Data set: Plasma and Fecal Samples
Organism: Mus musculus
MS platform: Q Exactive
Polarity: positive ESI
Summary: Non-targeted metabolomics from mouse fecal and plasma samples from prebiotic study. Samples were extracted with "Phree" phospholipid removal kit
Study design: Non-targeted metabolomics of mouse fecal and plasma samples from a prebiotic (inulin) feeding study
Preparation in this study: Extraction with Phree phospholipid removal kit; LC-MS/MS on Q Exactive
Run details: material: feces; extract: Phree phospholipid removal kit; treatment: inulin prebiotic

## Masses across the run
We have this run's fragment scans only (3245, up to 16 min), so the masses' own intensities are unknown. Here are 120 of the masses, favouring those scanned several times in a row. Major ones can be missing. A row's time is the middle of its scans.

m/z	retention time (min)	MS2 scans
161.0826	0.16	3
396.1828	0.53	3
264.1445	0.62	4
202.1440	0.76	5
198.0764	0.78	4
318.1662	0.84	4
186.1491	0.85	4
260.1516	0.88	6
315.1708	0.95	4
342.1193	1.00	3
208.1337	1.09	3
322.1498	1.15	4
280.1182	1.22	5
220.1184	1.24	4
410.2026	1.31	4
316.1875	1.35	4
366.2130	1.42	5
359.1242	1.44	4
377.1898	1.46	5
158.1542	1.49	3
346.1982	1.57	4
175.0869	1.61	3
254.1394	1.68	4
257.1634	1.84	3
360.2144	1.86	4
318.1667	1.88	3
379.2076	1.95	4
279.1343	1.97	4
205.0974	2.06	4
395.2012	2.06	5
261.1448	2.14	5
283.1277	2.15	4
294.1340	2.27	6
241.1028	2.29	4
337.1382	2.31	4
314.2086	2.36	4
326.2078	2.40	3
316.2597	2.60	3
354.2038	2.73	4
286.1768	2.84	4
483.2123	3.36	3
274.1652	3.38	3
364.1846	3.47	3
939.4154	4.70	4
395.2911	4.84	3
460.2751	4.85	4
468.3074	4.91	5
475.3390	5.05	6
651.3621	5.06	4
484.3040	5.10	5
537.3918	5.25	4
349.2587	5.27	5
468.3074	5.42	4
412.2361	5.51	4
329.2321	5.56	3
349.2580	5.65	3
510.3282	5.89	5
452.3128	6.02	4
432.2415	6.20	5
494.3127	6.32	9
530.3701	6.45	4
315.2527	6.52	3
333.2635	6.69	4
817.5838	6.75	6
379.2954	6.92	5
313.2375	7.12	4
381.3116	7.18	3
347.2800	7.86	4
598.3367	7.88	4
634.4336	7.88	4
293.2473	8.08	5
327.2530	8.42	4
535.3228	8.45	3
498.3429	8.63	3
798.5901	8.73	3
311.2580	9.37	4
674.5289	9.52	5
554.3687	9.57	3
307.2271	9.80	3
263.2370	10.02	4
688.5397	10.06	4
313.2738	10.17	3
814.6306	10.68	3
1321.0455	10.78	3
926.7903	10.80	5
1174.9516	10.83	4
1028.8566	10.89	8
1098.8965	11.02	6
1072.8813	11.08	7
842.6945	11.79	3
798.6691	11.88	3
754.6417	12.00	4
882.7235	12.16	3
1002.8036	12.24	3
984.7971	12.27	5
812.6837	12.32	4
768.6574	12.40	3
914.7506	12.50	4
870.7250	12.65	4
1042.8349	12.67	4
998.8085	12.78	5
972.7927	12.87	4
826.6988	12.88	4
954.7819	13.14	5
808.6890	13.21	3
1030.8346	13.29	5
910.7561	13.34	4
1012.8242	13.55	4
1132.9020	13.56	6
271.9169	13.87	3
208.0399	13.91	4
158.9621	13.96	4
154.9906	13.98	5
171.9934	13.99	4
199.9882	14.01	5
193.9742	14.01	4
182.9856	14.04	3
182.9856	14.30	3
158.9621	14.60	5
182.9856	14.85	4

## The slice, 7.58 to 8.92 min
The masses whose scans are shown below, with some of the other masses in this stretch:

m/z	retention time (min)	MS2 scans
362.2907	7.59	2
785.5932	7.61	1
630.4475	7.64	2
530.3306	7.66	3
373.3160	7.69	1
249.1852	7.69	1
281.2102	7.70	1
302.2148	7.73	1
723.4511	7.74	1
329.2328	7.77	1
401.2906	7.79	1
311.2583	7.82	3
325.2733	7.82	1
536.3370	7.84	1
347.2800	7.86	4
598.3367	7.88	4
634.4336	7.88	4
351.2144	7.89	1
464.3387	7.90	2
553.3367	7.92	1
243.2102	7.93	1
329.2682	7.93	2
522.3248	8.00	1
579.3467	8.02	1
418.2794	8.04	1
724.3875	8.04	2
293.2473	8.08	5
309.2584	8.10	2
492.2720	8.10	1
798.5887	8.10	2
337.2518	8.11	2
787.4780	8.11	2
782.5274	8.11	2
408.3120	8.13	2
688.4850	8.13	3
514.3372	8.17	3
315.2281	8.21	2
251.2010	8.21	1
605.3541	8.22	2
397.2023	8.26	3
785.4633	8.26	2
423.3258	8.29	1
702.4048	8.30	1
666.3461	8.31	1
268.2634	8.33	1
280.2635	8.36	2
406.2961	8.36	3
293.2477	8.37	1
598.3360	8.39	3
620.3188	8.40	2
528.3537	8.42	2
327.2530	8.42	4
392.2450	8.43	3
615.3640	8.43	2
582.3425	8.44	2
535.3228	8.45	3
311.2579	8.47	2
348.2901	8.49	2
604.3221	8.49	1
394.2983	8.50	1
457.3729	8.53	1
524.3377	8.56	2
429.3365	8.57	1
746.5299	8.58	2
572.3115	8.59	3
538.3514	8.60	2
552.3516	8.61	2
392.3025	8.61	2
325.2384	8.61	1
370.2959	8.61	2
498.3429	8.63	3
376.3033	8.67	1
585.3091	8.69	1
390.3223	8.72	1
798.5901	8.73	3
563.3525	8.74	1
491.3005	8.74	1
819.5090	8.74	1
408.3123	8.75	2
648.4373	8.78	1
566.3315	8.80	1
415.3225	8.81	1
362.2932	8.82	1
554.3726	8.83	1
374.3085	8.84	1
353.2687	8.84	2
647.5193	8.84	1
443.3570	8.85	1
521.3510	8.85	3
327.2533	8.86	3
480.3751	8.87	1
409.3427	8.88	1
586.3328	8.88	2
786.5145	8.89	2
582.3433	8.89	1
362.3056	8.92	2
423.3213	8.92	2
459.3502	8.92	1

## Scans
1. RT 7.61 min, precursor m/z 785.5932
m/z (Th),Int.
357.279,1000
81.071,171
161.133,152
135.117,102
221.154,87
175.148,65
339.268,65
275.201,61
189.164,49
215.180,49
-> The ion is C48H81O8+. Estimated probability 1.00. Likely class: Steroids and steroid derivatives.
Peak formulas, by exact mass: 357.279 = C24H37O2+ | 339.268 = C24H35O+ | 275.201 = C18H27O2+ | 221.154 = C14H21O2+ | 215.180 = C16H23+ | 189.164 = C14H21+ | 175.148 = C13H19+ | 161.133 = C12H17+ | 135.117 = C10H15+ | 81.071 = C6H9+

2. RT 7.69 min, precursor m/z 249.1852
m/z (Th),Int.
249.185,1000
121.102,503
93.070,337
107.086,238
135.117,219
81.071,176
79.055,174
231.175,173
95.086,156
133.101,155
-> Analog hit: FA 18:4;O | [M+H-H2O]+ | delta -26.0157 | -C2H2. (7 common, 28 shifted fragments) Ion formula C16H25O2+. The formula is firmer than the structure.
Peak formulas, by exact mass: 249.185 = C16H25O2+ (precursor) | 231.175 = C16H23O+ (H2O lost) | 135.117 = C10H15+ | 133.101 = C10H13+ | 121.102 = C9H13+ | 107.086 = C8H11+ | 95.086 = C7H11+ | 93.070 = C7H9+ | 81.071 = C6H9+ | 79.055 = C6H7+

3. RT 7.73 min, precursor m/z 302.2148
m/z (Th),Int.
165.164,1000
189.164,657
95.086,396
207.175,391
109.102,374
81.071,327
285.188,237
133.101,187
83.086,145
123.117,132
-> Best ion formula, uncertain: C16H32NO2S+. Estimated probability 0.81.
Peak formulas, by exact mass: 285.188 = C16H29O2S+ (NH3 lost) | 207.175 = C14H23O+ | 189.164 = C14H21+ | 165.164 = C12H21+ | 133.101 = C10H13+ | 123.117 = C9H15+ | 109.102 = C8H13+ | 95.086 = C7H11+ | 83.086 = C6H11+ | 81.071 = C6H9+

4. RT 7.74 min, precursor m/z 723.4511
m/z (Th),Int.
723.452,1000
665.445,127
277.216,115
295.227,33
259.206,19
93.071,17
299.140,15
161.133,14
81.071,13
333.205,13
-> Fragments with one fitting formula: 161.133 C12H17+, 93.071 C7H9+, 81.071 C6H9+. No formula scored well. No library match.

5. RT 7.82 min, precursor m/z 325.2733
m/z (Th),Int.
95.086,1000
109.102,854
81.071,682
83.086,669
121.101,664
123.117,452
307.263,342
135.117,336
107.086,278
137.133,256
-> The ion is C20H37O3+. Estimated probability 0.99.
Peak formulas, by exact mass: 307.263 = C20H35O2+ (H2O lost) | 137.133 = C10H17+ | 135.117 = C10H15+ | 123.117 = C9H15+ | 121.101 = C9H13+ | 109.102 = C8H13+ | 107.086 = C8H11+ | 95.086 = C7H11+ | 83.086 = C6H11+ | 81.071 = C6H9+

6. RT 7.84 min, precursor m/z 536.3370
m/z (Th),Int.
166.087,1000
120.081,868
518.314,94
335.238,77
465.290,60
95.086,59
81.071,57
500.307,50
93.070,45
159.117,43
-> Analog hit: Phe-gMCA | CC(CCC(=O)NC(Cc1ccccc1)C(=O)O)C1CCC2C3C(O)C(O)C4CC(O)CCC4(C)C3CCC12C | [M+H-H2O]+ | delta -2.0157 | -H2. 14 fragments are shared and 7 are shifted. That gives C33H46NO5+. The formula is firmer than the structure.
Peak formulas, by exact mass: 335.238 = C24H31O+ | 166.087 = C9H12NO2+ | 159.117 = C12H15+ | 120.081 = C8H10N+ | 95.086 = C7H11+ | 93.070 = C7H9+

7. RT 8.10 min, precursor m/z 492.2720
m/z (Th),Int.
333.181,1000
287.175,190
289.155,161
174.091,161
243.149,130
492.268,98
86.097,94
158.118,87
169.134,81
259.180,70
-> Best ion formula, uncertain: C25H38N3O7+. Estimated probability 0.52.
Peak formulas, by exact mass: 492.268 = C25H38N3O7+ (precursor) | 333.181 = C18H25N2O4+ | 289.155 = C16H21N2O3+ | 287.175 = C17H23N2O2+ | 259.180 = C16H23N2O+ | 243.149 = C15H19N2O+ | 174.091 = C11H12NO+ | 169.134 = C9H17N2O+ | 158.118 = C8H16NO2+ | 86.097 = C5H12N+

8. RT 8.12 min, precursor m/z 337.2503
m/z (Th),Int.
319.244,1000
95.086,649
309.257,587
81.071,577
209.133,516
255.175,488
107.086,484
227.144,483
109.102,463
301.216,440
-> Fragments with one fitting formula: 109.102 C8H13+, 107.086 C8H11+, 95.086 C7H11+, 81.071 C6H9+. No formula scored well. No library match.

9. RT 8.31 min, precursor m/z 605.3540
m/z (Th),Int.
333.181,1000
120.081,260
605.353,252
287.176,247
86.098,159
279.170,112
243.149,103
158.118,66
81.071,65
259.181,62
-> Best ion formula, uncertain: C31H49N4O8+. Estimated probability 0.59.
Peak formulas, by exact mass: 605.353 = C31H49N4O8+ (precursor) | 333.181 = C18H25N2O4+ | 287.176 = C17H23N2O2+ | 279.170 = C15H23N2O3+ | 259.181 = C16H23N2O+ | 243.149 = C15H19N2O+ | 158.118 = C8H16NO2+ | 120.081 = C8H10N+ | 81.071 = C6H9+

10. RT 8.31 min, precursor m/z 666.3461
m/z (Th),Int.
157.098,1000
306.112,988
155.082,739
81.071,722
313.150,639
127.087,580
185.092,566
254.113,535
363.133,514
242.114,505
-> Fragments with one fitting formula: 157.098 C7H13N2O2+, 127.087 C6H11N2O+, 81.071 C6H9+. No formula scored well. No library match.

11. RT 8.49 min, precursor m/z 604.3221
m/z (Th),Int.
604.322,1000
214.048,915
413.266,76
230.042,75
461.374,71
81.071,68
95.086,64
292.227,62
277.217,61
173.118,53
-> Fragments with one fitting formula: 173.118 C9H17O3+, 95.086 C7H11+, 81.071 C6H9+. Tentative formulas, best first: C29H51NO10P+, score 0.11. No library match.

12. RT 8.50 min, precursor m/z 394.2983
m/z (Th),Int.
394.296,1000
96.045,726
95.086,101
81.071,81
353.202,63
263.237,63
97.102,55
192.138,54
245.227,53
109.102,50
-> Best ion formula, uncertain: C23H40NO4+. Estimated probability 0.78.
Peak formulas, by exact mass: 394.296 = C23H40NO4+ (precursor) | 263.237 = C18H31O+ | 245.227 = C18H29+ | 192.138 = C12H18NO+ | 109.102 = C8H13+ | 97.102 = C7H13+ | 96.045 = C5H6NO+ | 95.086 = C7H11+ | 81.071 = C6H9+

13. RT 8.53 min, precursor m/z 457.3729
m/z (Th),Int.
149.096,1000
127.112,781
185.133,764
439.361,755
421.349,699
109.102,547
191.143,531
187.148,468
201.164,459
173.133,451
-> Precursor loses H2O to 439.361. Fragments with one fitting formula: 173.133 C13H17+, 127.112 C8H15O+, 109.102 C8H13+. Tentative formulas, best first: C27H53O3S+, score 0.27; C24H49N4O4+, score 0.09. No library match.

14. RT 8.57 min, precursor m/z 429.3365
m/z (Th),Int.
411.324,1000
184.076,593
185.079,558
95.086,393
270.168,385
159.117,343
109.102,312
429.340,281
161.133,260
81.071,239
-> Fragments with one fitting formula: 161.133 C12H17+, 159.117 C12H15+, 109.102 C8H13+, 95.086 C7H11+, 81.071 C6H9+. No formula scored well. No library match.

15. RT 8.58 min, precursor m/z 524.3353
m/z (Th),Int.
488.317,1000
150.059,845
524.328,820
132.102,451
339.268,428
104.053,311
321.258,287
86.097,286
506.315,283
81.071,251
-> Fragments with one fitting formula: 132.102 C6H14NO2+, 86.097 C5H12N+, 81.071 C6H9+. Often a marker: 86.097 (leucine or isoleucine immonium); isomers are possible. No formula scored well. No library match.

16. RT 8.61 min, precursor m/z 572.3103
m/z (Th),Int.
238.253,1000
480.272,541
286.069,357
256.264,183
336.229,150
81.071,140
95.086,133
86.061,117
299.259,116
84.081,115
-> Fragments with one fitting formula: 95.086 C7H11+, 86.061 C4H8NO+, 84.081 C5H10N+, 81.071 C6H9+. No formula scored well. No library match.

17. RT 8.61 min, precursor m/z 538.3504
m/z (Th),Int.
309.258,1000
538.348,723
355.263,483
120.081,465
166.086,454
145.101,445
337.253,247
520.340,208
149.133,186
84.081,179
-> Precursor loses H2O to 520.340. Tentative formulas, best first: C33H48NO5+, score 0.51. Assuming C33H48NO5+: assigned ions: 355.263 C24H35O2+, 337.253 C24H33O+, 309.258 C23H33+, 166.086 C9H12NO2+, 149.133 C11H17+, 145.101 C11H13+, 120.081 C8H10N+, 84.081 C5H10N+. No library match.

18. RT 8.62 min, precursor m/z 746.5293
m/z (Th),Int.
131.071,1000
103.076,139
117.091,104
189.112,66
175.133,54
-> Likely formula C36H72O14 ([M+NH4]+, ion C36H76NO14+). Estimated probability 0.74.
Peak formulas, by exact mass: 189.112 = C9H17O4+ | 175.133 = C9H19O3+ | 131.071 = C6H11O3+ | 117.091 = C6H13O2+ | 103.076 = C5H11O2+
Possible structures for C36H72O14 [M+NH4]+ (probability): 10% CC(O)COC(C)COC(C)COC(C)COC(C)COC(C)COC(C)COC(C)COC(C)COC(C)COC(C)COC(C)C(=O)O (in silico) | 5% CC(O)COC(C)COC(C)COC(C)COC(C)COC(C)COC(C)COC(C)COC(C)COC(C)COC(C)COCCC(=O)O | 85% something else

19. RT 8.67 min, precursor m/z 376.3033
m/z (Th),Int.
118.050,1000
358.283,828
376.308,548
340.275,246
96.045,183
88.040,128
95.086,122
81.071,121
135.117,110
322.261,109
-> Fragments with one fitting formula: 135.117 C10H15+, 118.050 C4H8NO3+, 96.045 C5H6NO+, 95.086 C7H11+, 88.040 C3H6NO2+, 81.071 C6H9+. No formula scored well. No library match.

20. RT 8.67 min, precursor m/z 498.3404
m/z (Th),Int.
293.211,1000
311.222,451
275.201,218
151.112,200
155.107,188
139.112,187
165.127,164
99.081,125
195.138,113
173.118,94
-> Best ion formula, uncertain: C27H48NO7+. Estimated probability 0.89.
Peak formulas, by exact mass: 311.222 = C18H31O4+ | 293.211 = C18H29O3+ | 275.201 = C18H27O2+ | 195.138 = C12H19O2+ | 173.118 = C9H17O3+ | 165.127 = C11H17O+ | 155.107 = C9H15O2+ | 151.112 = C10H15O+ | 139.112 = C9H15O+ | 99.081 = C6H11O+

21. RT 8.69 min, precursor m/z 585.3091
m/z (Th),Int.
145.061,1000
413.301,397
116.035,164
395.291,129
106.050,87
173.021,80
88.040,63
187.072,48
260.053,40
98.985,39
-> Fragments with one fitting formula: 145.061 C5H9N2O3+, 116.035 C4H6NO3+, 106.050 C3H8NO3+, 88.040 C3H6NO2+. No formula scored well. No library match.

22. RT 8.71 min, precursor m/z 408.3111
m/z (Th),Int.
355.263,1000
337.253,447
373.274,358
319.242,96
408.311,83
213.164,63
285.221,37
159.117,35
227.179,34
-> Likely formula C24H38O4 ([M+NH4]+, ion C24H42NO4+). Estimated probability 0.93. Likely class: Steroids and steroid derivatives.
Peak formulas, by exact mass: 408.311 = C24H42NO4+ (precursor) | 373.274 = C24H37O3+ (H2O + NH3 lost) | 355.263 = C24H35O2+ (2 H2O + NH3 lost) | 337.253 = C24H33O+ | 319.242 = C24H31+ | 213.164 = C16H21+
Possible structures for C24H38O4 [M+NH4]+ (probability): 28% 12alpha-hydroxy-3-oxo-5beta-cholan-24-oate, CC(CCC(=O)O)C1CCC2C3CCC4CC(=O)CCC4(C)C3CC(O)C12C | 21% 7alpha-hydroxy-3-oxo-5beta-cholan-24-oate, CC(CCC(=O)O)C1CCC2C3C(O)CC4CC(=O)CCC4(C)C3CCC12C | 3% CC(CCC(=O)O)C1CCC2C3CC(=O)C4CC(O)CCC4(C)C3CCC12C | 48% something else

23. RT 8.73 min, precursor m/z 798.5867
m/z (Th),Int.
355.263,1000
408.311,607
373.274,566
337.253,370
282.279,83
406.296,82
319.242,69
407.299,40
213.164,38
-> Appears at about the same time as scan 22, and together they fit one molecule, C24H38O4, as [M+NH4]+ there and [2M+NH4]+ here. [2M+NH4]+ of C24H38O4; a weak lead is 7alpha-hydroxy-3-oxo-5beta-cholan-24-oate, CC(CCC(=O)O)C1CCC2C3C(O)CC4CC(=O)CCC4(C)C3CCC12C or something close to it. Another ion of the same compound would help confirm this. Estimated probability 0.52.
Peak formulas, by exact mass: 408.311 = C24H42NO4+ | 406.296 = C24H40NO4+ | 373.274 = C24H37O3+ | 355.263 = C24H35O2+ | 337.253 = C24H33O+ | 319.242 = C24H31+ | 282.279 = C18H36NO+

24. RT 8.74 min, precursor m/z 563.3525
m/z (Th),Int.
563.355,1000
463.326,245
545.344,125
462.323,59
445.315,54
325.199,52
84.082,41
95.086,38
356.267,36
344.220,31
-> Precursor loses H2O to 545.344. Fragments with one fitting formula: 95.086 C7H11+, 84.082 C5H10N+. Often a marker: 84.082 (lysine or pipecolate immonium); isomers are possible. No formula scored well. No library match.

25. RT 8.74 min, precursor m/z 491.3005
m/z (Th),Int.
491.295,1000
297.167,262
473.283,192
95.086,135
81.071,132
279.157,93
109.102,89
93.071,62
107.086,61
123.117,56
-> Fragments with one fitting formula: 123.117 C9H15+, 109.102 C8H13+, 107.086 C8H11+, 95.086 C7H11+, 93.071 C7H9+, 81.071 C6H9+. No formula scored well. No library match.

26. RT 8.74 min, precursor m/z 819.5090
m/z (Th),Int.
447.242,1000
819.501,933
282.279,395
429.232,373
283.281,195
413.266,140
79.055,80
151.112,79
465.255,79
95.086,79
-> Fragments with one fitting formula: 151.112 C10H15O+, 95.086 C7H11+, 79.055 C6H7+. No formula scored well. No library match.

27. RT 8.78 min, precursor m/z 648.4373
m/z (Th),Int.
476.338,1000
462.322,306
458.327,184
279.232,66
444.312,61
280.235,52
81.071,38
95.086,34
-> Tentative formulas, best first: C39H58N3O5+, score 0.43. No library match.

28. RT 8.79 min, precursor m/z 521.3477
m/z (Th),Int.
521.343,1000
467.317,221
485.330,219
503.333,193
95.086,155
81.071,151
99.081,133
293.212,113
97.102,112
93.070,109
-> Precursor loses 3 H2O to 467.317. Fragments with one fitting formula: 99.081 C6H11O+, 97.102 C7H13+, 95.086 C7H11+, 93.070 C7H9+, 81.071 C6H9+. No formula scored well. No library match.

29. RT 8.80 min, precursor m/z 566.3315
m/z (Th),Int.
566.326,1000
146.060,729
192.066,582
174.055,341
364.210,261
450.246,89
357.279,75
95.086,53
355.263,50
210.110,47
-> Fragments with one fitting formula: 95.086 C7H11+. No formula scored well. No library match.

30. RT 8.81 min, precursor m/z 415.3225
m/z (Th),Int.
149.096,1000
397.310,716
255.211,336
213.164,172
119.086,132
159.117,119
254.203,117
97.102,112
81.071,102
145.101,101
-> [M+H-2H2O]+ of C27H46O5; a weak lead is CC(CCCC(C)C1C(O)CC2C3C(O)CC4CC(O)CCC4(C)C3CCC21C)C(=O)O or something close to it. Estimated probability 0.50. Likely class: Steroids and steroid derivatives.
Peak formulas, by exact mass: 397.310 = C27H41O2+ (H2O lost) | 255.211 = C19H27+ | 254.203 = C19H26+• | 213.164 = C16H21+ | 159.117 = C12H15+ | 149.096 = C10H13O+ | 145.101 = C11H13+ | 119.086 = C9H11+ | 97.102 = C7H13+ | 81.071 = C6H9+
Possible structures for C27H46O5 [M+H-2H2O]+ (probability): 32% CC(CCCC(C)C1C(O)CC2C3C(O)CC4CC(O)CCC4(C)C3CCC21C)C(=O)O | 11% trihydroxycholestanoic acid, CC(CCCC(C)C1CCC2C3C(O)CC4CC(O)CCC4(C)C3CC(O)C12C)C(=O)O | 5% CC(CCCC(C)C1CC(O)C2C3C(O)CC4CC(O)CCC4(C)C3CCC12C)C(=O)O | 3% 1beta,3alpha,7alpha-trihydroxy-5beta-cholestan-26-oic acid, CC(CCCC(C)C1CCC2C3C(O)CC4CC(O)CC(O)C4(C)C3CCC12C)C(=O)O | 49% something else

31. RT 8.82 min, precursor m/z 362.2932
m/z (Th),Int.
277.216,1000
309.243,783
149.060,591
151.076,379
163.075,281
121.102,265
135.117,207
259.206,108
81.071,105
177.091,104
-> Fragments with one fitting formula: 135.117 C10H15+, 121.102 C9H13+, 81.071 C6H9+. No formula scored well. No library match.

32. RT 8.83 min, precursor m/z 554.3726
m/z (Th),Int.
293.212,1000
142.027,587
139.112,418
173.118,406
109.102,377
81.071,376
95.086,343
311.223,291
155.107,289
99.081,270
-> Fragments with one fitting formula: 173.118 C9H17O3+, 139.112 C9H15O+, 109.102 C8H13+, 99.081 C6H11O+, 95.086 C7H11+, 81.071 C6H9+. No formula scored well. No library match.

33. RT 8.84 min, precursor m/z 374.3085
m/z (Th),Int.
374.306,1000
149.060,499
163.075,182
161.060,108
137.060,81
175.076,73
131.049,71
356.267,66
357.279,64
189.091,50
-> Best ion formula, uncertain: C24H40NO2+. Estimated probability 0.79.
Peak formulas, by exact mass: 374.306 = C24H40NO2+ (precursor) | 357.279 = C24H37O2+ (NH3 lost) | 189.091 = C12H13O2+ | 175.076 = C11H11O2+ | 163.075 = C10H11O2+ | 161.060 = C10H9O2+ | 149.060 = C9H9O2+ | 137.060 = C8H9O2+ | 131.049 = C9H7O+

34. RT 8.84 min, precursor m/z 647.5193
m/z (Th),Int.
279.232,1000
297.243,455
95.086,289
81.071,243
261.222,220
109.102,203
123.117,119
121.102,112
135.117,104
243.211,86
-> Fragments with one fitting formula: 135.117 C10H15+, 123.117 C9H15+, 121.102 C9H13+, 109.102 C8H13+, 95.086 C7H11+, 81.071 C6H9+. Tentative formulas, best first: C35H71N2O8+, score 0.19. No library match.

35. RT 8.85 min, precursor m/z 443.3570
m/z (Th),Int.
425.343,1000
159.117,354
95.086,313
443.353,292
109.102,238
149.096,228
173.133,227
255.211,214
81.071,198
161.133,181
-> Fragments with one fitting formula: 173.133 C13H17+, 161.133 C12H17+, 159.117 C12H15+, 149.096 C10H13O+, 109.102 C8H13+, 95.086 C7H11+, 81.071 C6H9+. No formula scored well. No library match.

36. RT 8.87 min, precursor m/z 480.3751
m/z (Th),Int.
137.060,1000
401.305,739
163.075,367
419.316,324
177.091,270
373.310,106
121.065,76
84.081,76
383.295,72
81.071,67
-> Fragments with one fitting formula: 121.065 C8H9O+, 84.081 C5H10N+, 81.071 C6H9+. No formula scored well. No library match.

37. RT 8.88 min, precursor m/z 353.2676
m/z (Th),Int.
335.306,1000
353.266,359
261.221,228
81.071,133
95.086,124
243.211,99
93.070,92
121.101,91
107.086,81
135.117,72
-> Likely formula C21H36O4 ([M+H]+, ion C21H37O4+).

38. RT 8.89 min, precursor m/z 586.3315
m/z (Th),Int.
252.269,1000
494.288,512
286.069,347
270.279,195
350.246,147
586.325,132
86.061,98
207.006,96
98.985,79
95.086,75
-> Fragments with one fitting formula: 95.086 C7H11+, 86.061 C4H8NO+. No formula scored well. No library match.

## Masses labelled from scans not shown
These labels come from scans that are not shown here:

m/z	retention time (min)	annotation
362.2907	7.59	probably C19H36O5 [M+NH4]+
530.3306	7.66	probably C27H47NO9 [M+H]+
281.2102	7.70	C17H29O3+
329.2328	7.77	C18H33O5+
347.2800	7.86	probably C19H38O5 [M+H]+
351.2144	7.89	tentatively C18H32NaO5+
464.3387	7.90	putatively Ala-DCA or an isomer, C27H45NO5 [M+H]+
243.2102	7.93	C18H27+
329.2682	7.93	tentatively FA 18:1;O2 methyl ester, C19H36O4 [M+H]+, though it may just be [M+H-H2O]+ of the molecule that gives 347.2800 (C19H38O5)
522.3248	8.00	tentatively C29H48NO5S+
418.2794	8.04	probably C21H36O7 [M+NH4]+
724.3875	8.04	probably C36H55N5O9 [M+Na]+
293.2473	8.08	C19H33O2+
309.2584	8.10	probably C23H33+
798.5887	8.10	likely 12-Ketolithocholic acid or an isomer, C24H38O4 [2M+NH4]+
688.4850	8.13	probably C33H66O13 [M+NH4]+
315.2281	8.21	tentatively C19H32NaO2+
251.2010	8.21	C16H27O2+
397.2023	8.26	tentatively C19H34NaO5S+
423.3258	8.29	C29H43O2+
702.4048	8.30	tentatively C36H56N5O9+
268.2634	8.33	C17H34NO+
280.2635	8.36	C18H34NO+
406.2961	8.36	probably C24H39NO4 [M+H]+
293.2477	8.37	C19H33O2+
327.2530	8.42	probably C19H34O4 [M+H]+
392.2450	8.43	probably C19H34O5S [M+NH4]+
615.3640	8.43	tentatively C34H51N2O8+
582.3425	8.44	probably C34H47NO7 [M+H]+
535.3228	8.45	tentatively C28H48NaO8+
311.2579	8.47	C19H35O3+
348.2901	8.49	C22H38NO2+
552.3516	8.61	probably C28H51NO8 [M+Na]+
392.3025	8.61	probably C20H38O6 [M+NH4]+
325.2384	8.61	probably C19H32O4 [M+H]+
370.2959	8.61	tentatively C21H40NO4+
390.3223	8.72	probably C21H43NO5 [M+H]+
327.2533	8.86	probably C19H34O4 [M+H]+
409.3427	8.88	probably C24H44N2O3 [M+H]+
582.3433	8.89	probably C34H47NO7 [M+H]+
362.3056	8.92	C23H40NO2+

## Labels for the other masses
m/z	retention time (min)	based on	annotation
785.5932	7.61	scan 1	C48H81O8+
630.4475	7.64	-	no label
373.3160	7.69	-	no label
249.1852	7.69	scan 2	C16H25O2+
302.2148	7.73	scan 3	tentatively C16H32NO2S+
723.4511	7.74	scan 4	no label
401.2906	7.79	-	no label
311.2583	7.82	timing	probably [M+H-2H2O]+ of the molecule that gives 347.2800 (C19H38O5)
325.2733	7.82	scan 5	C20H37O3+
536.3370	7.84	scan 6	C33H46NO5+
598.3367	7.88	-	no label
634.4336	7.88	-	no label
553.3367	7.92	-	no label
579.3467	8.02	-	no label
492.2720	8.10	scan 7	tentatively C25H38N3O7+
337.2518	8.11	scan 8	no label
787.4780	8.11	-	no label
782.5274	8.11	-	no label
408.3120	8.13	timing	probably [M+NH4]+ of the molecule that gives 798.5887 (likely 12-Ketolithocholic acid or an isomer)
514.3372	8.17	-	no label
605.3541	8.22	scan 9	tentatively C31H49N4O8+
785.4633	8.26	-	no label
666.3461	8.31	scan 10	no label
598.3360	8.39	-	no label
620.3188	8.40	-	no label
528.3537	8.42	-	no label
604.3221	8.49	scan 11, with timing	probably [M+Na]+ of the molecule that gives 582.3425 (C34H47NO7)
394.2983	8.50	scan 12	tentatively C23H40NO4+
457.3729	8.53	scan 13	no label
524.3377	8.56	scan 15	no label
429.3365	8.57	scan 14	no label
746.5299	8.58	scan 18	probably C36H72O14 [M+NH4]+
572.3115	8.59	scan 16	no label
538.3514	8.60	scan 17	no label
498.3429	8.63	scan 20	tentatively C27H48NO7+
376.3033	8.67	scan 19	no label
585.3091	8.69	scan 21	no label
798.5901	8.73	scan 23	tentatively 7alpha-hydroxy-3-oxo-5beta-cholan-24-oate or an isomer, C24H38O4 [2M+NH4]+
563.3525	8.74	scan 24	no label
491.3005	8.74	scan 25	no label
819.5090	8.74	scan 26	no label
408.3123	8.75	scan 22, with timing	probably [M+NH4]+ of the molecule that gives 798.5901 (tentatively 7alpha-hydroxy-3-oxo-5beta-cholan-24-oate or an isomer)
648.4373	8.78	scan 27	no label
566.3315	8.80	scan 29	no label
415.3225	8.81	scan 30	tentatively CC(CCCC(C)C1C(O)CC2C3C(O)CC4CC(O)CCC4(C)C3CCC21C)C(=O)O or an isomer, C27H46O5 [M+H-2H2O]+
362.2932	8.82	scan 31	no label
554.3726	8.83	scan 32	no label
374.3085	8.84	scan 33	tentatively C24H40NO2+
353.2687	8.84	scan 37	probably C21H36O4 [M+H]+
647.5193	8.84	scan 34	no label
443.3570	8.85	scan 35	no label
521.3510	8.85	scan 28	no label
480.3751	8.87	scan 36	no label
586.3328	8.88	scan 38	no label
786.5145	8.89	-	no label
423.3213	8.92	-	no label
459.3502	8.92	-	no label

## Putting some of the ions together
- At 7.86 min, 2 masses probably come from one molecule, C19H38O5: 347.2800 [M+H]+ and 311.2583 [M+H-2H2O]+.
- At 8.10 min, 2 masses probably come from one molecule, likely 12-Ketolithocholic acid or an isomer (C24H38O4): 798.5887 [2M+NH4]+ and 408.3120 [M+NH4]+.
- At 8.44 min, 2 masses probably come from one molecule, C34H47NO7: 582.3425 [M+H]+ and 604.3221 [M+Na]+.
- At 8.73 min, 2 masses probably come from one molecule, tentatively 7alpha-hydroxy-3-oxo-5beta-cholan-24-oate or an isomer (C24H38O4): 798.5901 [2M+NH4]+ and 408.3123 [M+NH4]+.